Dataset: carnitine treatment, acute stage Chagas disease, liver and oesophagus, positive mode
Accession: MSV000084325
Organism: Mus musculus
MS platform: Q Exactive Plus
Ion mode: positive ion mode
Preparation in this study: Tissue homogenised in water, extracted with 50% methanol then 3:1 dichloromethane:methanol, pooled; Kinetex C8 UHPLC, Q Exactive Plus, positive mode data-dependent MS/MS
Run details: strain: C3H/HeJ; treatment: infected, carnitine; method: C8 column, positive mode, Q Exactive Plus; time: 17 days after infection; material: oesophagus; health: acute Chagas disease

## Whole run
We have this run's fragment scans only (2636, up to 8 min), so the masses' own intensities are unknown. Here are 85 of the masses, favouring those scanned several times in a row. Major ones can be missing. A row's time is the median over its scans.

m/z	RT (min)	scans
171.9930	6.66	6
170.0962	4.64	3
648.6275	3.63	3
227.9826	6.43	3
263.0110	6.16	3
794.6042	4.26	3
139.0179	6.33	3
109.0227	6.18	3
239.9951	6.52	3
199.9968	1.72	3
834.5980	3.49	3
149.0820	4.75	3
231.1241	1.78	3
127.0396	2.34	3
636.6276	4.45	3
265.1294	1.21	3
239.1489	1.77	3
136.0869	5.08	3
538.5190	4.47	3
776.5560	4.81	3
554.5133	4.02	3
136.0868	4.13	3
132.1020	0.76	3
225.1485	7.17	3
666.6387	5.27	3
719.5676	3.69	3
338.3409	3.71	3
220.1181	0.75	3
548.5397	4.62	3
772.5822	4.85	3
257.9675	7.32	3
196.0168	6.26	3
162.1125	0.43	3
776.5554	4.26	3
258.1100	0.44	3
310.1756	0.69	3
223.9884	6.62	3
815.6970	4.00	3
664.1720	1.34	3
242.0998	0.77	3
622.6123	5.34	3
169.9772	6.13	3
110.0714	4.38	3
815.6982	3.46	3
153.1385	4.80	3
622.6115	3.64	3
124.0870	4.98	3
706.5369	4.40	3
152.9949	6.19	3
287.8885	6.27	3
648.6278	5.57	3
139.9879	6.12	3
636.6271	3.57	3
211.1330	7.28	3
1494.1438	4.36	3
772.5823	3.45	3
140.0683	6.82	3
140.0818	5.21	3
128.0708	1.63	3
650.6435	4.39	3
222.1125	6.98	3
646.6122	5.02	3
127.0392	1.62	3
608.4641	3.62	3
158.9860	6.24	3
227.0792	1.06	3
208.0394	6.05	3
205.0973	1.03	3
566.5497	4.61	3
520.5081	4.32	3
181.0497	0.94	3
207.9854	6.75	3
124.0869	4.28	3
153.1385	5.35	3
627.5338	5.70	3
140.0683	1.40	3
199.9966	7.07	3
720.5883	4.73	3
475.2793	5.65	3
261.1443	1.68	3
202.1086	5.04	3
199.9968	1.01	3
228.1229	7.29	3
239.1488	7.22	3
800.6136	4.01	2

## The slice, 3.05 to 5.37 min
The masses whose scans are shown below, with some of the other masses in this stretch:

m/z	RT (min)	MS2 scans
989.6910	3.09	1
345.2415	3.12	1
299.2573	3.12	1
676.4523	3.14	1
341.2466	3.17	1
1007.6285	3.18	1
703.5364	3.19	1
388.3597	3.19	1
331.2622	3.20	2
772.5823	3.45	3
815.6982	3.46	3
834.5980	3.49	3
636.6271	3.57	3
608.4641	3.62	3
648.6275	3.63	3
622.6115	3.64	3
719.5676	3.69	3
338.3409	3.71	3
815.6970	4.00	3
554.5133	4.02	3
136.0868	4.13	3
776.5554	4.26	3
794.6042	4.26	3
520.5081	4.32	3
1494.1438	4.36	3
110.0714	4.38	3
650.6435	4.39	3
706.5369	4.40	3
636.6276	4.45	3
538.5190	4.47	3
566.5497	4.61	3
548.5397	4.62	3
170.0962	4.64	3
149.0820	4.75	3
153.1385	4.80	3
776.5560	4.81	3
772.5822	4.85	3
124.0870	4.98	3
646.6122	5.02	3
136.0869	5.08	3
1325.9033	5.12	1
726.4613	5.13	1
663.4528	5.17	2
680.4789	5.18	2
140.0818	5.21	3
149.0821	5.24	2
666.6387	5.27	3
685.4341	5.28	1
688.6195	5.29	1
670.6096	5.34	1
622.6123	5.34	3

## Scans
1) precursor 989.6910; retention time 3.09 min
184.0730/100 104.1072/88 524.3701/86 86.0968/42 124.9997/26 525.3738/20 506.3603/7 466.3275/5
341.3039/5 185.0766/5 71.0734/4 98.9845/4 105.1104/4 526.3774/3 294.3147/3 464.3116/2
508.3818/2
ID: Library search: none. Formula: undetermined. Fragments with one fitting formula: 104.1072 C5H14NO+, 86.0968 C5H12N+. Possible markers: 104.1072 (choline).

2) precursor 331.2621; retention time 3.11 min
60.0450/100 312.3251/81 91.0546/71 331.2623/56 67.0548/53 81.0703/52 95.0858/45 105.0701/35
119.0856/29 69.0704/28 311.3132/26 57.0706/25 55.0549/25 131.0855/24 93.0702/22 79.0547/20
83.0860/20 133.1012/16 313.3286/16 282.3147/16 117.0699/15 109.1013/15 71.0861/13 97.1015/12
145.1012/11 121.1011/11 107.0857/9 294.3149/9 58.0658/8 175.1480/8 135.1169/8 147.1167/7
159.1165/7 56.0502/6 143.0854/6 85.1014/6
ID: Ion formula C22H35O2+; adduct and structure open.
Annotated peaks:
  55.0549 C4H7+
  57.0706 C4H9+
  67.0548 C5H7+
  69.0704 C5H9+
  71.0861 C5H11+
  79.0547 C6H7+
  81.0703 C6H9+
  83.0860 C6H11+
  85.1014 C6H13+
  91.0546 C7H7+
  93.0702 C7H9+
  95.0858 C7H11+
  97.1015 C7H13+
  105.0701 C8H9+
  107.0857 C8H11+
  109.1013 C8H13+
  117.0699 C9H9+
  119.0856 C9H11+
  121.1011 C9H13+
  131.0855 C10H11+
  133.1012 C10H13+
  135.1169 C10H15+
  143.0854 C11H11+
  145.1012 C11H13+
  147.1167 C11H15+
  159.1165 C12H15+
  175.1480 C13H19+
  331.2623 C22H35O2+ precursor
Structure candidates for C22H34O2 [M+H]+, most likely first:
  10-[5]-ladderane-decanoic acid, O=C(O)CCCCCCCCCC1CC2C1C1C3C4CCC4C3C21, p=6%
  not listed, p=94%

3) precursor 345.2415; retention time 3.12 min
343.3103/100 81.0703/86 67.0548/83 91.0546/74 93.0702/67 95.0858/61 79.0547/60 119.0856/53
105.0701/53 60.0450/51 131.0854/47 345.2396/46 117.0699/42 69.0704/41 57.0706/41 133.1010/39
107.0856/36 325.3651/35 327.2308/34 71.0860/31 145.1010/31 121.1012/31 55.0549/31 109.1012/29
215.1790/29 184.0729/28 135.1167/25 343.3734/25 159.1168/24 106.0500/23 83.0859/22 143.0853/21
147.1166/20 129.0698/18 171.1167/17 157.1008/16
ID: Ion formula C22H33O3+; adduct and structure open.
Annotated peaks:
  55.0549 C4H7+
  57.0706 C4H9+
  67.0548 C5H7+
  69.0704 C5H9+
  71.0860 C5H11+
  79.0547 C6H7+
  81.0703 C6H9+
  83.0859 C6H11+
  91.0546 C7H7+
  93.0702 C7H9+
  95.0858 C7H11+
  105.0701 C8H9+
  107.0856 C8H11+
  109.1012 C8H13+
  117.0699 C9H9+
  119.0856 C9H11+
  121.1012 C9H13+
  129.0698 C10H9+
  131.0854 C10H11+
  133.1010 C10H13+
  135.1167 C10H15+
  143.0853 C11H11+
  145.1010 C11H13+
  147.1166 C11H15+
  157.1008 C12H13+
  159.1168 C12H15+
  171.1167 C13H15+
  215.1790 C16H23+
  327.2308 C22H31O2+ (H2O lost)
  345.2396 C22H33O3+ precursor

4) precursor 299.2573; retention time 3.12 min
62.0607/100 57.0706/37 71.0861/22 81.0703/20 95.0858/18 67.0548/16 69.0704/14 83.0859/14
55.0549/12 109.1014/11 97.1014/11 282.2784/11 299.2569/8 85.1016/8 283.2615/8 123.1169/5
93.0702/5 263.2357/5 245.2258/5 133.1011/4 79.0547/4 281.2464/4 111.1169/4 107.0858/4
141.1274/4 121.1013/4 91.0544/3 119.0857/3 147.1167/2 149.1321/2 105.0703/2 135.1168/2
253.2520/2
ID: Ion formula C18H35O3+; adduct and structure open. Class: Fatty Acyls.
Annotated peaks:
  55.0549 C4H7+
  57.0706 C4H9+
  67.0548 C5H7+
  69.0704 C5H9+
  71.0861 C5H11+
  79.0547 C6H7+
  81.0703 C6H9+
  83.0859 C6H11+
  85.1016 C6H13+
  93.0702 C7H9+
  95.0858 C7H11+
  97.1014 C7H13+
  109.1014 C8H13+
  123.1169 C9H15+
  133.1011 C10H13+
  245.2258 C18H29+ (3 H2O lost)
  281.2464 C18H33O2+ (H2O lost)
  299.2569 C18H35O3+ precursor
Structure candidates for C18H34O3 [M+H]+, most likely first:
  10-Oxooctadecanoic acid, CCCCCCCCC(=O)CCCCCCCCC(=O)O, p=12%
  FA 18:1+1O, CCCCCCCCC1OC1CCCCCCCC(=O)O, p=7%
  not listed, p=81%

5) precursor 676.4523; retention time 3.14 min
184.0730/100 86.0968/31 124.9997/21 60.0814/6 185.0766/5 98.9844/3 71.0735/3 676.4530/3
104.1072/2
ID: Tentative composition C35H67NO9P+.
Annotated peaks:
  60.0814 C3H10N+
  86.0968 C5H12N+
  124.9997 C2H6O4P+
  184.0730 C5H15NO4P+
  676.4530 C35H67NO9P+ precursor

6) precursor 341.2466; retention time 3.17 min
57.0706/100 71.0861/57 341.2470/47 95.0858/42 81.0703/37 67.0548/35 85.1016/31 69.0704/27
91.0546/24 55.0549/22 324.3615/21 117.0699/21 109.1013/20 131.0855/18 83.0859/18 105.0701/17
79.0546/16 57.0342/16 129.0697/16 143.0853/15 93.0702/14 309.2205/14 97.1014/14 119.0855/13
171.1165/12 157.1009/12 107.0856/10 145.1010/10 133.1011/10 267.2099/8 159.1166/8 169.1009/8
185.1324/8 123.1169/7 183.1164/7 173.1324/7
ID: Tentative composition C23H33O2+.
Annotated peaks:
  55.0549 C4H7+
  57.0342 C3H5O+
  57.0706 C4H9+
  67.0548 C5H7+
  69.0704 C5H9+
  71.0861 C5H11+
  79.0546 C6H7+
  81.0703 C6H9+
  83.0859 C6H11+
  85.1016 C6H13+
  91.0546 C7H7+
  93.0702 C7H9+
  95.0858 C7H11+
  97.1014 C7H13+
  105.0701 C8H9+
  107.0856 C8H11+
  109.1013 C8H13+
  117.0699 C9H9+
  119.0855 C9H11+
  123.1169 C9H15+
  129.0697 C10H9+
  131.0855 C10H11+
  133.1011 C10H13+
  143.0853 C11H11+
  145.1010 C11H13+
  157.1009 C12H13+
  159.1166 C12H15+
  169.1009 C13H13+
  171.1165 C13H15+
  173.1324 C13H17+
  183.1164 C14H15+
  185.1324 C14H17+
  267.2099 C20H27+ (C3H6O2 lost)
  309.2205 C22H29O+ (CH4O lost)
  341.2470 C23H33O2+ precursor

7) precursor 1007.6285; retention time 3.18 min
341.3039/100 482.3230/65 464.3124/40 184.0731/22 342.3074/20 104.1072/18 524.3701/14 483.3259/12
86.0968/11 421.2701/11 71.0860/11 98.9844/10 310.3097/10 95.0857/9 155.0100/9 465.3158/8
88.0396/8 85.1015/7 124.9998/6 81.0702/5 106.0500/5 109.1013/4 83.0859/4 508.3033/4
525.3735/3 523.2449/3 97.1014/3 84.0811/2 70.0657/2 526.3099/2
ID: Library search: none. Formula: undetermined. Fragments with one fitting formula: 104.1072 C5H14NO+, 95.0857 C7H11+, 88.0396 C3H6NO2+, 86.0968 C5H12N+, 85.1015 C6H13+, 71.0860 C5H11+. Possible markers: 104.1072 (choline).

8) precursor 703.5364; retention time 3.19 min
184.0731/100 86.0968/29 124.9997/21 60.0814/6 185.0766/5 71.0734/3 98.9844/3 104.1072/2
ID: A weak lead: SM 33:2;O3, C38H75N2O7P, [M+H]+.
Annotated peaks:
  60.0814 C3H10N+
  86.0968 C5H12N+
  124.9997 C2H6O4P+
  184.0731 C5H15NO4P+

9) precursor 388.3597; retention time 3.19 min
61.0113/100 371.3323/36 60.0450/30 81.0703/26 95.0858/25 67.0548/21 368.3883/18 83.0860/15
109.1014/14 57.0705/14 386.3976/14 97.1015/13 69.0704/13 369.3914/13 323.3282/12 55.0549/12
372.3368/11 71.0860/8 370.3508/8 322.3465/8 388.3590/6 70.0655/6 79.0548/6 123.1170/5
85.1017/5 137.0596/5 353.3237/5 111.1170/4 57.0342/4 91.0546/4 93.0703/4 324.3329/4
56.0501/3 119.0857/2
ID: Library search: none. Formula: undetermined. Fragments with one fitting formula: 123.1170 C9H15+, 109.1014 C8H13+, 97.1015 C7H13+, 95.0858 C7H11+, 83.0860 C6H11+, 81.0703 C6H9+, 79.0548 C6H7+, 71.0860 C5H11+, 70.0655 C4H8N+, 69.0704 C5H9+, 67.0548 C5H7+, 60.0450 C2H6NO+, 57.0705 C4H9+, 55.0549 C4H7+.

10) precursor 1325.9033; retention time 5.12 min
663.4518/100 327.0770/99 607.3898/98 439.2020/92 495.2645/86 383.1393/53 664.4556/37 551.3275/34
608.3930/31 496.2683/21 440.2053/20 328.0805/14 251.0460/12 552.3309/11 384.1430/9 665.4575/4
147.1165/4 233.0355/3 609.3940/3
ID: Ion formula C84H127O8P2+; adduct and structure open. Another ion of the same compound would help confirm this.

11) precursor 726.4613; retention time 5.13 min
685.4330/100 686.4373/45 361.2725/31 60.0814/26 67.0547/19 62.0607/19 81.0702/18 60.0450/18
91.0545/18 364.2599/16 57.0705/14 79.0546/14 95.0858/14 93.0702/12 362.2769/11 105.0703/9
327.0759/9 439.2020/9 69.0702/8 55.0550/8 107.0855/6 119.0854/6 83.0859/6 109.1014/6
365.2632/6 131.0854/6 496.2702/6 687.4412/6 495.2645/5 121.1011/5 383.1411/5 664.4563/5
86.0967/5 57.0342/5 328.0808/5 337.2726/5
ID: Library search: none. Formula: undetermined. Fragments with one fitting formula: 131.0854 C10H11+, 121.1011 C9H13+, 119.0854 C9H11+, 109.1014 C8H13+, 107.0855 C8H11+, 105.0703 C8H9+, 95.0858 C7H11+, 93.0702 C7H9+, 91.0545 C7H7+, 86.0967 C5H12N+, 83.0859 C6H11+, 81.0702 C6H9+, 79.0546 C6H7+, 69.0702 C5H9+, 67.0547 C5H7+, 62.0607 C2H8NO+, 60.0814 C3H10N+, 60.0450 C2H6NO+, 57.0705 C4H9+, 55.0550 C4H7+. Possible markers: 91.0545 (benzyl or tropylium).

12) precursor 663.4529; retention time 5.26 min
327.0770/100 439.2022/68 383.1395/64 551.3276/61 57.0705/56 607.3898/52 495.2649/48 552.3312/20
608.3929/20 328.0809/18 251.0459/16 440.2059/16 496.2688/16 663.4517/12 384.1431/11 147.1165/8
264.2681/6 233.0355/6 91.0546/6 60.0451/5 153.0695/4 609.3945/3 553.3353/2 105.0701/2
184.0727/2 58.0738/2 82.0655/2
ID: Level 3: C42H63O4P | [M+H]+ | Tris(2,4-di-tert-butylphenyl)phosphate or isomer | CC(C)(C)c1ccc(OP(=O)(Oc2ccc(C(C)(C)C)cc2C(C)(C)C)Oc2ccc(C(C)(C)C)cc2C(C)(C)C)c(C(C)(C)C)c1.
Annotated peaks:
  327.0770 C18H16O4P+
  383.1395 C22H24O4P+
  439.2022 C26H32O4P+
  495.2649 C30H40O4P+
  551.3276 C34H48O4P+
  607.3898 C38H56O4P+ (C4H8 lost)
  663.4517 C42H64O4P+ precursor

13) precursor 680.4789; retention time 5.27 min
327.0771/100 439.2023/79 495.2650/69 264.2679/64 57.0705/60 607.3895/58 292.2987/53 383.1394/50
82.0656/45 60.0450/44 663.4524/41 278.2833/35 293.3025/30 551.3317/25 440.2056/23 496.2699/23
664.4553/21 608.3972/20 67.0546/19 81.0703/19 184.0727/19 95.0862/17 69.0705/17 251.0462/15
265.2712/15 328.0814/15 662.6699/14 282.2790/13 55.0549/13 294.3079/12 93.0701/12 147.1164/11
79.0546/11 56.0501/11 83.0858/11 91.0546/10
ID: Appears at about the same time as scan 12, and the two masses fit one molecule, C42H63O4P, as [M+H]+ there and [M+NH4]+ here. So this ion is probably C42H67NO4P+.
Annotated peaks:
  55.0549 C4H7+
  57.0705 C4H9+
  67.0546 C5H7+
  69.0705 C5H9+
  79.0546 C6H7+
  81.0703 C6H9+
  83.0858 C6H11+
  91.0546 C7H7+
  93.0701 C7H9+
  95.0862 C7H11+
  147.1164 C11H15+
  184.0727 C5H15NO4P+
  251.0462 C12H12O4P+
  264.2679 C18H34N+
  278.2833 C19H36N+
  282.2790 C18H36NO+
  292.2987 C20H38N+
  327.0771 C18H16O4P+
  383.1394 C22H24O4P+
  439.2023 C26H32O4P+
  495.2650 C30H40O4P+
  551.3317 C34H48O4P+
  607.3895 C38H56O4P+ (C4H11N lost)
  608.3972 C38H57O4P+•
  663.4524 C42H64O4P+ (NH3 lost)

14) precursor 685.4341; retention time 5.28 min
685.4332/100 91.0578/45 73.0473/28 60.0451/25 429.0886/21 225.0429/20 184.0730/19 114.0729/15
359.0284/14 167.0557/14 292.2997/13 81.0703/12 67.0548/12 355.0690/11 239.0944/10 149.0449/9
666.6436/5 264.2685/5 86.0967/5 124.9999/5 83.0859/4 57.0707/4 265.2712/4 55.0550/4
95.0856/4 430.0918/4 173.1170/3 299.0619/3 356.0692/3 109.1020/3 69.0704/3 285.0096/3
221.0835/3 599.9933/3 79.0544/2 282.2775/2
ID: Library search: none. Formula: undetermined. Fragments with one fitting formula: 109.1020 C8H13+, 95.0856 C7H11+, 86.0967 C5H12N+, 83.0859 C6H11+, 81.0703 C6H9+, 79.0544 C6H7+, 69.0704 C5H9+, 67.0548 C5H7+, 60.0451 C2H6NO+, 57.0707 C4H9+, 55.0550 C4H7+.

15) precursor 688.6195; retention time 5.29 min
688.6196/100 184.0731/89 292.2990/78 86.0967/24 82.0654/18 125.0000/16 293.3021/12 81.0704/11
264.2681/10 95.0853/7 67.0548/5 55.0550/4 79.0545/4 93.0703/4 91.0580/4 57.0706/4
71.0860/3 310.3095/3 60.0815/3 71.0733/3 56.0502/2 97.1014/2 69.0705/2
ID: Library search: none. Formula: undetermined. Fragments with one fitting formula: 95.0853 C7H11+, 86.0967 C5H12N+, 82.0654 C5H8N+, 81.0704 C6H9+, 67.0548 C5H7+, 55.0550 C4H7+.

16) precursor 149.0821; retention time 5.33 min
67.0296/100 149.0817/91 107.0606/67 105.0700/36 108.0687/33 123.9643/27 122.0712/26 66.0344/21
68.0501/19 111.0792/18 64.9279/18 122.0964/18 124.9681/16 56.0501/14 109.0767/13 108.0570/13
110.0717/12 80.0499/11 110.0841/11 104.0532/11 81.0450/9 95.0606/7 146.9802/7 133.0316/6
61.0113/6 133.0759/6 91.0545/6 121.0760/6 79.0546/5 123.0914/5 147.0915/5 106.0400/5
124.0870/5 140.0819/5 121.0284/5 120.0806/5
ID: C7H9N4+; most likely C7H8N4 as [M+H]+. No structure assigned.
Annotated peaks:
  56.0501 C3H6N+ (C4H3N3 lost)
  66.0344 C4H4N+ (C3H5N3 lost)
  67.0296 C3H3N2+ (C4H6N2 lost)
  68.0501 C4H6N+ (C3H3N3 lost)
  80.0499 C5H6N+ (C2H3N3 lost)
  81.0450 C4H5N2+ (C3H4N2 lost)
  95.0606 C5H7N2+ (C2H2N2 lost)
  106.0400 C5H4N3+ (C2H5N lost)
  107.0606 C6H7N2+ (CH2N2 lost)
  108.0687 C6H8N2+•
  109.0767 C6H9N2+ (CN2 lost)
  110.0717 C5H8N3+ (C2HN lost)
  122.0712 C6H8N3+ (HCN lost)
  149.0817 C7H9N4+ precursor
Structure candidates for C7H8N4 [M+H]+, most likely first:
  (4,6-Dimethylpyrimidin-2-yl)cyanamide, Cc1cc(C)nc(NC#N)n1, p=6%
  5,7-dimethyl-[1,2,4]triazolo[1,5-a]pyrimidine, Cc1cc(C)n2ncnc2n1, p=5%
  (2,6-dimethylpyrimidin-4-yl)cyanamide, Cc1cc(NC#N)nc(C)n1, p=4%
  not listed, p=85%

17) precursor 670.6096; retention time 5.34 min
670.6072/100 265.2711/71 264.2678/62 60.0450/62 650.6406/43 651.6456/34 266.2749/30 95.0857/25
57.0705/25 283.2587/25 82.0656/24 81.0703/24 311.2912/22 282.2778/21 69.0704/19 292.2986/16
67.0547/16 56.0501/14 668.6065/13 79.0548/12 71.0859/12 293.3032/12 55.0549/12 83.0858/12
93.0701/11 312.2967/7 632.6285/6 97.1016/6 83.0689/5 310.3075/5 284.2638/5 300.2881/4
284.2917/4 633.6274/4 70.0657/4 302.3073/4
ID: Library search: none. Formula: undetermined. Fragments with one fitting formula: 97.1016 C7H13+, 95.0857 C7H11+, 93.0701 C7H9+, 83.0858 C6H11+, 82.0656 C5H8N+, 81.0703 C6H9+, 79.0548 C6H7+, 71.0859 C5H11+, 70.0657 C4H8N+, 69.0704 C5H9+, 67.0547 C5H7+, 60.0450 C2H6NO+, 57.0705 C4H9+, 56.0501 C3H6N+, 55.0549 C4H7+.

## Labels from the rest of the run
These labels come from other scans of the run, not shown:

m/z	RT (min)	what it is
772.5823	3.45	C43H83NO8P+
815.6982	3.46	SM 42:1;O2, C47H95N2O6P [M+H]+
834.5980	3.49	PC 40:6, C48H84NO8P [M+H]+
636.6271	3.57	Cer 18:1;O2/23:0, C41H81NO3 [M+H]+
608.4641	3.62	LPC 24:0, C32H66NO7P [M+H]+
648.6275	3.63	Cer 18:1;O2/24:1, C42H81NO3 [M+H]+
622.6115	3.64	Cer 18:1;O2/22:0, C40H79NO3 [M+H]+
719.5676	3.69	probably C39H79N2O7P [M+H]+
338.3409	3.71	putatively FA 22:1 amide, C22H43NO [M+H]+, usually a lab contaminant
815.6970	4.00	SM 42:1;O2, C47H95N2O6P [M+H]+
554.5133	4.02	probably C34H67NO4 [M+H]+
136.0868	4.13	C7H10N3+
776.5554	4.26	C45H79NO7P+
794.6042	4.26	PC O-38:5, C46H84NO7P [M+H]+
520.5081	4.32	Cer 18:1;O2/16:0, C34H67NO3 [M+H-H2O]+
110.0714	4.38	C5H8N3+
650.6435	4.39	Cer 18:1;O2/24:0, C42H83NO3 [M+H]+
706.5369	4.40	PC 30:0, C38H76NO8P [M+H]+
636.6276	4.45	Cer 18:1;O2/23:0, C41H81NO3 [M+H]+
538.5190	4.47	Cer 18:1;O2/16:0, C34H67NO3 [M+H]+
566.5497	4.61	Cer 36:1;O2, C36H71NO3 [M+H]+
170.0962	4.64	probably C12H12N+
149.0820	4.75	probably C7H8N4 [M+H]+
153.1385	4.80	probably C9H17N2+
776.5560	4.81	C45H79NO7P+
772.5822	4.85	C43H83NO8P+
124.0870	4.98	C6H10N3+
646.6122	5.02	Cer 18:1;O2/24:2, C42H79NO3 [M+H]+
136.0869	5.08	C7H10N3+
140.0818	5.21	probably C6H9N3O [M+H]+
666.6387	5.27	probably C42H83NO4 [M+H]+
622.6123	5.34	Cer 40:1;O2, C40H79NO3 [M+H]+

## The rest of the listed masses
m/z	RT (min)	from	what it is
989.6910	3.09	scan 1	unassigned
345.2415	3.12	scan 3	C22H33O3+
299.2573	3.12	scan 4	C18H35O3+
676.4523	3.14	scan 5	tentatively C35H67NO9P+
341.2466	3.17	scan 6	tentatively C23H33O2+
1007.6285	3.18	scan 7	unassigned
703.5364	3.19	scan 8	tentatively SM 33:2;O3, C38H75N2O7P [M+H]+
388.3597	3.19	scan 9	unassigned
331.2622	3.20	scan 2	C22H35O2+
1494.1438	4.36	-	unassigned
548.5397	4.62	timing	probably [M+H-H2O]+ of the molecule that gives 566.5497 (Cer 36:1;O2)
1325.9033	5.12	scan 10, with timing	probably [2M+H]+ of the molecule that gives 663.4528 (tentatively Tris(2,4-di-tert-butylphenyl)phosphate or an isomer), usually a lab contaminant
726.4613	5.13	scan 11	unassigned
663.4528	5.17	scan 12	tentatively Tris(2,4-di-tert-butylphenyl)phosphate or an isomer, C42H63O4P [M+H]+, usually a lab contaminant
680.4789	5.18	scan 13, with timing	probably [M+NH4]+ of the molecule that gives 663.4528 (tentatively Tris(2,4-di-tert-butylphenyl)phosphate or an isomer), usually a lab contaminant
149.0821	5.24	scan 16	probably C7H8N4 [M+H]+
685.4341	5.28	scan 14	unassigned
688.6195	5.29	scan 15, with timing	probably [M+Na]+ of the molecule that gives 666.6387 (C42H83NO4)
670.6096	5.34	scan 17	unassigned

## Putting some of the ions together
- At 4.61 min, 2 masses probably come from one molecule, Cer 36:1;O2 (C36H71NO3): 566.5497 [M+H]+ and 548.5397 [M+H-H2O]+.
- At 5.17 min, 3 masses probably come from one molecule, tentatively Tris(2,4-di-tert-butylphenyl)phosphate or an isomer (C42H63O4P), usually a lab contaminant: 663.4528 [M+H]+, 680.4789 [M+NH4]+ and 1325.9033 [2M+H]+.
- At 5.27 min, 2 masses probably come from one molecule, C42H83NO4: 666.6387 [M+H]+ and 688.6195 [M+Na]+.